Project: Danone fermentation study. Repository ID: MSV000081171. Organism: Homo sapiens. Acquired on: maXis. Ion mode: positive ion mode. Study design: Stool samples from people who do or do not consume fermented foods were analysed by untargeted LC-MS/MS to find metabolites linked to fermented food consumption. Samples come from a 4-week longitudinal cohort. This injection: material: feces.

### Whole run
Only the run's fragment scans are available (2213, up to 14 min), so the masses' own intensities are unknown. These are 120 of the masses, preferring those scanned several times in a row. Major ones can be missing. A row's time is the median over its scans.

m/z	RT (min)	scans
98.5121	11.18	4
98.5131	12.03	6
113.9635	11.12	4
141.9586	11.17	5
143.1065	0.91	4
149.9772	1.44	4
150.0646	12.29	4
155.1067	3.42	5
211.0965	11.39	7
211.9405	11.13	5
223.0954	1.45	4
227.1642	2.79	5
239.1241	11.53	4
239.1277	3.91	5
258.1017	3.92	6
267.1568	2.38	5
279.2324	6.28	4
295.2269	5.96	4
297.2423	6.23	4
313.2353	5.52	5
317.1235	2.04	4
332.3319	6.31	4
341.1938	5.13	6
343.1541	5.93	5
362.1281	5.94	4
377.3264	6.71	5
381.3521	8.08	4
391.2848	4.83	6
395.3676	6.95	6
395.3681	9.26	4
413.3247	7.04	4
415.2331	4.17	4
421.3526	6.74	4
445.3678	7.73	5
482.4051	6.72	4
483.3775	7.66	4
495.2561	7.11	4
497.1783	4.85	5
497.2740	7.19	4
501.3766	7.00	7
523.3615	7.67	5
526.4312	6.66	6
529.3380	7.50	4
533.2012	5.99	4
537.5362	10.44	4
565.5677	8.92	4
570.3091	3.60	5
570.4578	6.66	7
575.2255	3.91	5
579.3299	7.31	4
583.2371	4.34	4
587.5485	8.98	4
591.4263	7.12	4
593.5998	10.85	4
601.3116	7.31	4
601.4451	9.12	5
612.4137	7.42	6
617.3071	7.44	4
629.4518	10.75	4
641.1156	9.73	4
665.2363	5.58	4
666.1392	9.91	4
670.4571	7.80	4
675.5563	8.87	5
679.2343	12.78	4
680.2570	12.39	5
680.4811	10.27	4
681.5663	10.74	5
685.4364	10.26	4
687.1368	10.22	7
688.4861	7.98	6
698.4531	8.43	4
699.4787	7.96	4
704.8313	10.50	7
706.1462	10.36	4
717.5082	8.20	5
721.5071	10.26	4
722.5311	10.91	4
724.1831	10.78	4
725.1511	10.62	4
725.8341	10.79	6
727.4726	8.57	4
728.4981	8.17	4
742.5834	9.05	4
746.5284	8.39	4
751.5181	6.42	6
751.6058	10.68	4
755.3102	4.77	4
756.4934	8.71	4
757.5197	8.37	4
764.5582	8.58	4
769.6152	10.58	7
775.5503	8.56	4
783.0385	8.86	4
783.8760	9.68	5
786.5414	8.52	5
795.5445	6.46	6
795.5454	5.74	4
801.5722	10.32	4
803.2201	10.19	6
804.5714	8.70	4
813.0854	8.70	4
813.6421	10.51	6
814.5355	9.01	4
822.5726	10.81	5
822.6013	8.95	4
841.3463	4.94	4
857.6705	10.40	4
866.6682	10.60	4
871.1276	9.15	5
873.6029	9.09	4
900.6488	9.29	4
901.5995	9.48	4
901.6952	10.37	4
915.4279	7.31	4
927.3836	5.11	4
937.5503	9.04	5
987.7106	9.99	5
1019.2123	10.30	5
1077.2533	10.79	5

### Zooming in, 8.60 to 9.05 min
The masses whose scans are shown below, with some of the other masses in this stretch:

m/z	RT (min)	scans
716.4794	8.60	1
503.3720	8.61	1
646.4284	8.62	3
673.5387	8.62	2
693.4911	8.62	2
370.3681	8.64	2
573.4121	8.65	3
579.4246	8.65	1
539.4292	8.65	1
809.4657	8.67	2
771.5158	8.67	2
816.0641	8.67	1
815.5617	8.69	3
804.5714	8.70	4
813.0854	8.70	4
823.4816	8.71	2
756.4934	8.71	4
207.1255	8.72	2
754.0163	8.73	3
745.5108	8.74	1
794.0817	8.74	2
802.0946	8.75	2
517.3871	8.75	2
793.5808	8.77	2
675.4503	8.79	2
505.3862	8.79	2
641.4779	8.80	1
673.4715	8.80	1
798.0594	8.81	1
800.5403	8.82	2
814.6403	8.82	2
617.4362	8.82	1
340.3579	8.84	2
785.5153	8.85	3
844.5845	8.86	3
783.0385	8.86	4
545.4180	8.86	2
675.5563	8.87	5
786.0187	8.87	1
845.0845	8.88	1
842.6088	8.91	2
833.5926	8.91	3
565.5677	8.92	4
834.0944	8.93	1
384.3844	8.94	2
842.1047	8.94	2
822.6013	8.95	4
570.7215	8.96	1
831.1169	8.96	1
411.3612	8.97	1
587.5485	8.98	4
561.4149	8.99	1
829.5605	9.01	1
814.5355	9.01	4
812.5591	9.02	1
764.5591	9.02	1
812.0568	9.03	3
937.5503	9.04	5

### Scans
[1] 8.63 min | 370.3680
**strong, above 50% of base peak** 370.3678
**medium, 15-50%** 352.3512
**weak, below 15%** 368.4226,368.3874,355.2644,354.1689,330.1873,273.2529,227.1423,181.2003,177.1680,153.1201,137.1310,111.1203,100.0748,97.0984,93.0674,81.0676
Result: Best ion formula, uncertain: C23H48NO2+.

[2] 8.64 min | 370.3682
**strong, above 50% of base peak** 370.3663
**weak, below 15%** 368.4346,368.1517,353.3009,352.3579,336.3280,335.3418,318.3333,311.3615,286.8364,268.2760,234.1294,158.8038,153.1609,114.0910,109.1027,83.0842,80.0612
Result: Best ion formula, uncertain: C23H48NO2+.

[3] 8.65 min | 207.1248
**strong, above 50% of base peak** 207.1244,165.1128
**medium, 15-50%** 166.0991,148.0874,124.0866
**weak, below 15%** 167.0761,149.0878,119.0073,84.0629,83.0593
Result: The ion is C10H15N4O+. Estimated probability 1.00.
Peak formulas, by exact mass: 83.0593 = C4H7N2+; 124.0866 = C6H10N3+ (C4H5NO lost); 148.0874 = C8H10N3+ (C2H5NO lost); 165.1128 = C8H13N4+ (C2H2O lost); 207.1244 = C10H15N4O+ (precursor)

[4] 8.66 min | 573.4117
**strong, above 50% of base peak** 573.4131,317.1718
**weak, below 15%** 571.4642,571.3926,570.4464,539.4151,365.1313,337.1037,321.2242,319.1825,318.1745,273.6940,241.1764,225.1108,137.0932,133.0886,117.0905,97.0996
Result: Best ion formula, uncertain: C35H57O6+. This scan alone may not settle the call.

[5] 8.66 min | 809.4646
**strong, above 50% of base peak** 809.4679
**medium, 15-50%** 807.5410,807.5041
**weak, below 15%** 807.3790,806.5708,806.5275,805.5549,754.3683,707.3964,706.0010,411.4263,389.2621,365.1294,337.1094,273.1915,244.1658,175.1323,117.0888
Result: Best ion formula, uncertain: C43H69O14+. This scan alone may not settle the call.

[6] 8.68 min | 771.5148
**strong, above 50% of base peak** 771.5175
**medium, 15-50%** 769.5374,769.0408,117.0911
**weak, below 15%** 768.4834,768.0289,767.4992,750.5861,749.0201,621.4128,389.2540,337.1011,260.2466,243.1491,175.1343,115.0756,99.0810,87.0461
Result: By mass alone: 117.0911 C6H13O2+, 115.0756 C6H11O2+, 99.0810 C6H11O+. No formula scored well. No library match.

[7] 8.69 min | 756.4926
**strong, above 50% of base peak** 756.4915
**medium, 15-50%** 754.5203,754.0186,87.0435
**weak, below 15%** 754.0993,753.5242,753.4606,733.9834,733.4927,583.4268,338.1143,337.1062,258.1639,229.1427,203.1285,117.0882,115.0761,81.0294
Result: Best ion formula, uncertain: C40H70NO12+. This scan alone may not settle the call.

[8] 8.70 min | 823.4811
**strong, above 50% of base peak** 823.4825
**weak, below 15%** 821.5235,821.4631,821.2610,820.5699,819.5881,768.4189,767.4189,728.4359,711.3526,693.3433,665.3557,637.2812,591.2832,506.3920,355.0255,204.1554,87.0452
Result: The ion is C42H72NaO14+. This scan alone may not settle the call.

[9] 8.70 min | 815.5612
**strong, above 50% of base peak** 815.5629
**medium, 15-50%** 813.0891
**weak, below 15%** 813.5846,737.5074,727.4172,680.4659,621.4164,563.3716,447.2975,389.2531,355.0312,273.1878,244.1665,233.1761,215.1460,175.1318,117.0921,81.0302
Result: Best ion formula, uncertain: C42H82NNaO10P+. The selected precursor is its M+1 isotope peak.

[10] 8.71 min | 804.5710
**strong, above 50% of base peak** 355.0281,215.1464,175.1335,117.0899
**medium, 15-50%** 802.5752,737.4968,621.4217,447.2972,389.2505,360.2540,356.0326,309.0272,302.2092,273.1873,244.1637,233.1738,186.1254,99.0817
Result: No formula scored well. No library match.

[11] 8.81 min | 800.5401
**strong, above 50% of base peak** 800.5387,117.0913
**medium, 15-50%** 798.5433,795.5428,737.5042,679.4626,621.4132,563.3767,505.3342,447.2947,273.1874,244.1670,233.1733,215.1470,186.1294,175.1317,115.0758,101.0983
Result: Best ion formula, uncertain: C43H79NO10P+. This scan alone may not settle the call.

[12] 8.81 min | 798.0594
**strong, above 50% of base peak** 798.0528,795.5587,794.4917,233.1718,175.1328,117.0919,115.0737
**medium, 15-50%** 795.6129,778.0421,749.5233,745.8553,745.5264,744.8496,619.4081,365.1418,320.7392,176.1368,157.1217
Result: No formula scored well. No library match.

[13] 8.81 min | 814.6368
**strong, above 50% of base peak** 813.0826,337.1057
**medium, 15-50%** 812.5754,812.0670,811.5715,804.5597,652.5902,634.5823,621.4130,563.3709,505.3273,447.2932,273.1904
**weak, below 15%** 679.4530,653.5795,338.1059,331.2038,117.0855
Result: Best ion formula, uncertain: C46H88NO10+. This scan alone may not settle the call.

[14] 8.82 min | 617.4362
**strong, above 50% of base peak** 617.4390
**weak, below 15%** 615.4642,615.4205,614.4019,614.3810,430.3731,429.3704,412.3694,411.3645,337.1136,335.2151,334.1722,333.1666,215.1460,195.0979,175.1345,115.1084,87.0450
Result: Best ion formula, uncertain: C35H62NaO7+. This scan alone may not settle the call.

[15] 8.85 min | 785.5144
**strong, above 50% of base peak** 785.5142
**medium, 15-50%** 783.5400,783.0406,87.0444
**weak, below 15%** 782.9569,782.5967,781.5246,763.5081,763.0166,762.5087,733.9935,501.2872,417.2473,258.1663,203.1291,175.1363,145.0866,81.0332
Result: By mass alone: 145.0866 C7H13O3+, 87.0444 C4H7O2+. No formula scored well. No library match.

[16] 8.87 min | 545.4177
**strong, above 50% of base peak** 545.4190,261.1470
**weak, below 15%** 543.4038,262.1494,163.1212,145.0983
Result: Likely formula C32H58O5 ([M+Na]+, ion C32H58NaO5+). Estimated probability 0.84.
Chance of each structure for C32H58O5 [M+Na]+: 0.04 CCCCCCCCCCCCCCCCCC(=O)OC1CCC(C)C23OC(C)C(CC(O)C12C)C3O (in silico); 0.03 CCCCCCCCCCCCCCCCCC(=O)OC1CCC(O)C2CC(=O)OC(C)CCCCC12 (in silico); 0.03 CCCCCCCCCCCCCCCCCOC1OC2OC3(C)CCC4C(C)CCC(C1C)C24OO3 (in silico); 0.90 something else

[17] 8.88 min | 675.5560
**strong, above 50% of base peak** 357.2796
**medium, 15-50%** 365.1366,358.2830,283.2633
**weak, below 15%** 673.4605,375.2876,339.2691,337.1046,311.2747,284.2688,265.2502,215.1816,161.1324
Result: Likely formula C42H74O6 ([M+H]+, ion C42H75O6+). Estimated probability 0.88.
Chance of each structure for C42H74O6 [M+H]+: 0.08 CCCCCCC(O)CCCCCCCCCCC(=O)OC1CCC2(C)C(CCC3C2CC(O)C2(C)C(C(C)CCC(=O)O)CCC32)C1 (in silico); 0.06 CCCCCCC(O)CCCCCCCCCCC(=O)OC1CCC2(C)C(C1)CC(O)C1C2CCC2(C)C(C(C)CCC(=O)O)CCC12 (in silico); 0.86 something else
Peak formulas, by exact mass: 283.2633 = C18H35O2+; 339.2691 = C24H35O+; 357.2796 = C24H37O2+; 375.2876 = C24H39O3+

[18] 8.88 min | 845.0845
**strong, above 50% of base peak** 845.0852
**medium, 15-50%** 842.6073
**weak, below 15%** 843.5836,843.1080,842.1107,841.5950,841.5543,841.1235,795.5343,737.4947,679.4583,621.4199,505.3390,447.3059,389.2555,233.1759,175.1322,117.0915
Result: By mass alone: 117.0915 C6H13O2+. No formula scored well. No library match.

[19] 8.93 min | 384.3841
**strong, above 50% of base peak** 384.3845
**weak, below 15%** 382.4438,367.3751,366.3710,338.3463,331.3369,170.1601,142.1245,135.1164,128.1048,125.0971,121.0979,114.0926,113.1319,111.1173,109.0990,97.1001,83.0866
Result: The ion is C24H50NO2+.

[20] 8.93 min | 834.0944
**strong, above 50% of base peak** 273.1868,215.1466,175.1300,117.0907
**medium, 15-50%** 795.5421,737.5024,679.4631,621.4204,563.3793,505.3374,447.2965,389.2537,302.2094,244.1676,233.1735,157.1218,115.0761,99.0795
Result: By mass alone: 115.0761 C6H11O2+. No formula scored well. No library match.

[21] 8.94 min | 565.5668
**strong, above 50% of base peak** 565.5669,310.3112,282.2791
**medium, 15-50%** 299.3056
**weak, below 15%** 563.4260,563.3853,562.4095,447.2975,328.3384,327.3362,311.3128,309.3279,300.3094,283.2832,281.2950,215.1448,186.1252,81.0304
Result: [M+H]+ of C36H72N2O2; probably N-[2-(hexadecanoylamino)ethyl]octadecanamide, CCCCCCCCCCCCCCCCCC(=O)NCCNC(=O)CCCCCCCCCCCCCCC or a near isomer. Estimated probability 0.72.
Peak formulas, by exact mass: 281.2950 = C18H37N2+; 282.2791 = C18H36NO+; 299.3056 = C18H39N2O+; 310.3112 = C20H40NO+; 327.3362 = C20H43N2O+; 565.5669 = C36H73N2O2+ (precursor)

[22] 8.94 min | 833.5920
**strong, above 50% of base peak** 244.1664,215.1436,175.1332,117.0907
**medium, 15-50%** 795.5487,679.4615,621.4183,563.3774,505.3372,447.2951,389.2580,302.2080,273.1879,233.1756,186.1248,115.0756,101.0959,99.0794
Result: By mass alone: 115.0756 C6H11O2+. No formula scored well. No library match.

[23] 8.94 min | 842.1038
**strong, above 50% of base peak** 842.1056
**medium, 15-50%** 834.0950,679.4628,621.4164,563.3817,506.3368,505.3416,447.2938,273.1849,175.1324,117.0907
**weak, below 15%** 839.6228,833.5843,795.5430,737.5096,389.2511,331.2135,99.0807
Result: By mass alone: 99.0807 C6H11O+. No formula scored well. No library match.

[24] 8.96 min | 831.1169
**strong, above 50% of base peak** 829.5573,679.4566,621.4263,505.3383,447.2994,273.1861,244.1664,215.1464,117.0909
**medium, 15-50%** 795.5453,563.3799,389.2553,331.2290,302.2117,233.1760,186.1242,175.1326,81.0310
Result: By mass alone: 117.0909 C6H13O2+. No formula scored well. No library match.

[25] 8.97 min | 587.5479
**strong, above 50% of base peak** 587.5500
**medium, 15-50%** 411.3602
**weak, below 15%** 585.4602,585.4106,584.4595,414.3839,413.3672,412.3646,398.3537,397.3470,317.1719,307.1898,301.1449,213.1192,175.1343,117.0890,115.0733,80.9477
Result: Appears at about the same time as scan 21, and together they fit one molecule, C36H72N2O2, as [M+H]+ there and [M+Na]+ here. So this ion is probably C36H72N2NaO2+.

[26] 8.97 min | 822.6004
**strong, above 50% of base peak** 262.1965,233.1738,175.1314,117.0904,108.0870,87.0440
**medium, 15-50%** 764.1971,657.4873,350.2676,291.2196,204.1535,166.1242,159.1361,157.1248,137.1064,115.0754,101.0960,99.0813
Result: By mass alone: 137.1064 C8H13N2+, 115.0754 C6H11O2+, 87.0440 C4H7O2+. No formula scored well. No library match.

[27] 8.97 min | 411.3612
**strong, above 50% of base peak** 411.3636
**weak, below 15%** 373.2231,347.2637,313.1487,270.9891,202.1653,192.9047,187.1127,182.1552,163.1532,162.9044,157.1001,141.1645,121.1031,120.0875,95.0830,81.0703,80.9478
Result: Best ion formula, uncertain: C29H47O+. This scan alone may not settle the call.

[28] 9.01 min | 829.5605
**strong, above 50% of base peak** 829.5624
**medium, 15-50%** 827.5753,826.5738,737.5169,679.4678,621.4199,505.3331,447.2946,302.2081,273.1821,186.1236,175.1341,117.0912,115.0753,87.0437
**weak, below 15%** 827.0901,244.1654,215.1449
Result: By mass alone: 117.0912 C6H13O2+, 87.0437 C4H7O2+. No formula scored well. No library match.

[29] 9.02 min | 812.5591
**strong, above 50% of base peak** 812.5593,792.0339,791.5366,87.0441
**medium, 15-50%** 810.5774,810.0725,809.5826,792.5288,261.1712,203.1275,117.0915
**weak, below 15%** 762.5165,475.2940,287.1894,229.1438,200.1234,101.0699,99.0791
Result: By mass alone: 117.0915 C6H13O2+, 101.0699 C4H9N2O+, 87.0441 C4H7O2+. No formula scored well. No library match.

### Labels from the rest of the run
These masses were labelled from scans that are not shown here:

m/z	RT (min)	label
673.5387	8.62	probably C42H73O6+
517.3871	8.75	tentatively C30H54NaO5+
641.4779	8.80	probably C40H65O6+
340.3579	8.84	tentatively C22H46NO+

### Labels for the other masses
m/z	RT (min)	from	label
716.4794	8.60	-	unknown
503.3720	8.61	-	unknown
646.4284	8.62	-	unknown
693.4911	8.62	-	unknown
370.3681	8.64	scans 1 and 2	tentatively C23H48NO2+
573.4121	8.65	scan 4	tentatively C35H57O6+
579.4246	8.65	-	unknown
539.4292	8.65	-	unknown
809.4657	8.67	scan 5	tentatively C43H69O14+
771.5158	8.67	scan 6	unknown
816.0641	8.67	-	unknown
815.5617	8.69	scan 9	perhaps an isotope peak of C42H82NNaO10P+
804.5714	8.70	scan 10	unknown
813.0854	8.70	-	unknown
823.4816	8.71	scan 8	probably C42H72NaO14+
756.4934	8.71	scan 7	tentatively C40H70NO12+
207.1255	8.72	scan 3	C10H15N4O+
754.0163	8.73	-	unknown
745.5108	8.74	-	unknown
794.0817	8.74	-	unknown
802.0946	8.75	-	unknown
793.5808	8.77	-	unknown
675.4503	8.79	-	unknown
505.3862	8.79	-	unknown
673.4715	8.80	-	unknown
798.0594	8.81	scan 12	unknown
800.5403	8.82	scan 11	tentatively C43H79NO10P+
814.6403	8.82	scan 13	tentatively C46H88NO10+
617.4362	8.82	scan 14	tentatively C35H62NaO7+
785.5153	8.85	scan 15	unknown
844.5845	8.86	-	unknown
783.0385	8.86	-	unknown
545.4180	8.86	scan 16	probably C32H58O5 [M+Na]+
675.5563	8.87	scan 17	probably C42H74O6 [M+H]+
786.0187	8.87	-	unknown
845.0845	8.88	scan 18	unknown
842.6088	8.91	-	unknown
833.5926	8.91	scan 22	unknown
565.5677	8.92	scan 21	likely N-[2-(hexadecanoylamino)ethyl]octadecanamide or an isomer, C36H72N2O2 [M+H]+, usually a lab contaminant
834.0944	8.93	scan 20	unknown
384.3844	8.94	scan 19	probably C24H50NO2+
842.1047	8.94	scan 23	unknown
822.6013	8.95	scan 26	unknown
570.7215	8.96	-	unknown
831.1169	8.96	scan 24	unknown
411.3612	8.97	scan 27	tentatively C29H47O+
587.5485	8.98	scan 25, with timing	probably [M+Na]+ of the molecule that gives 565.5677 (likely N-[2-(hexadecanoylamino)ethyl]octadecanamide or an isomer), usually a lab contaminant
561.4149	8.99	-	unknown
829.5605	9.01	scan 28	unknown
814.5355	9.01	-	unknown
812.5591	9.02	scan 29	unknown
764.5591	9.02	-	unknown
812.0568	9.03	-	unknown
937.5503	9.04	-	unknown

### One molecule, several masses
- At 8.92 min, 2 masses probably come from one molecule, likely N-[2-(hexadecanoylamino)ethyl]octadecanamide or an isomer (C36H72N2O2), usually a lab contaminant: 565.5677 [M+H]+ and 587.5485 [M+Na]+.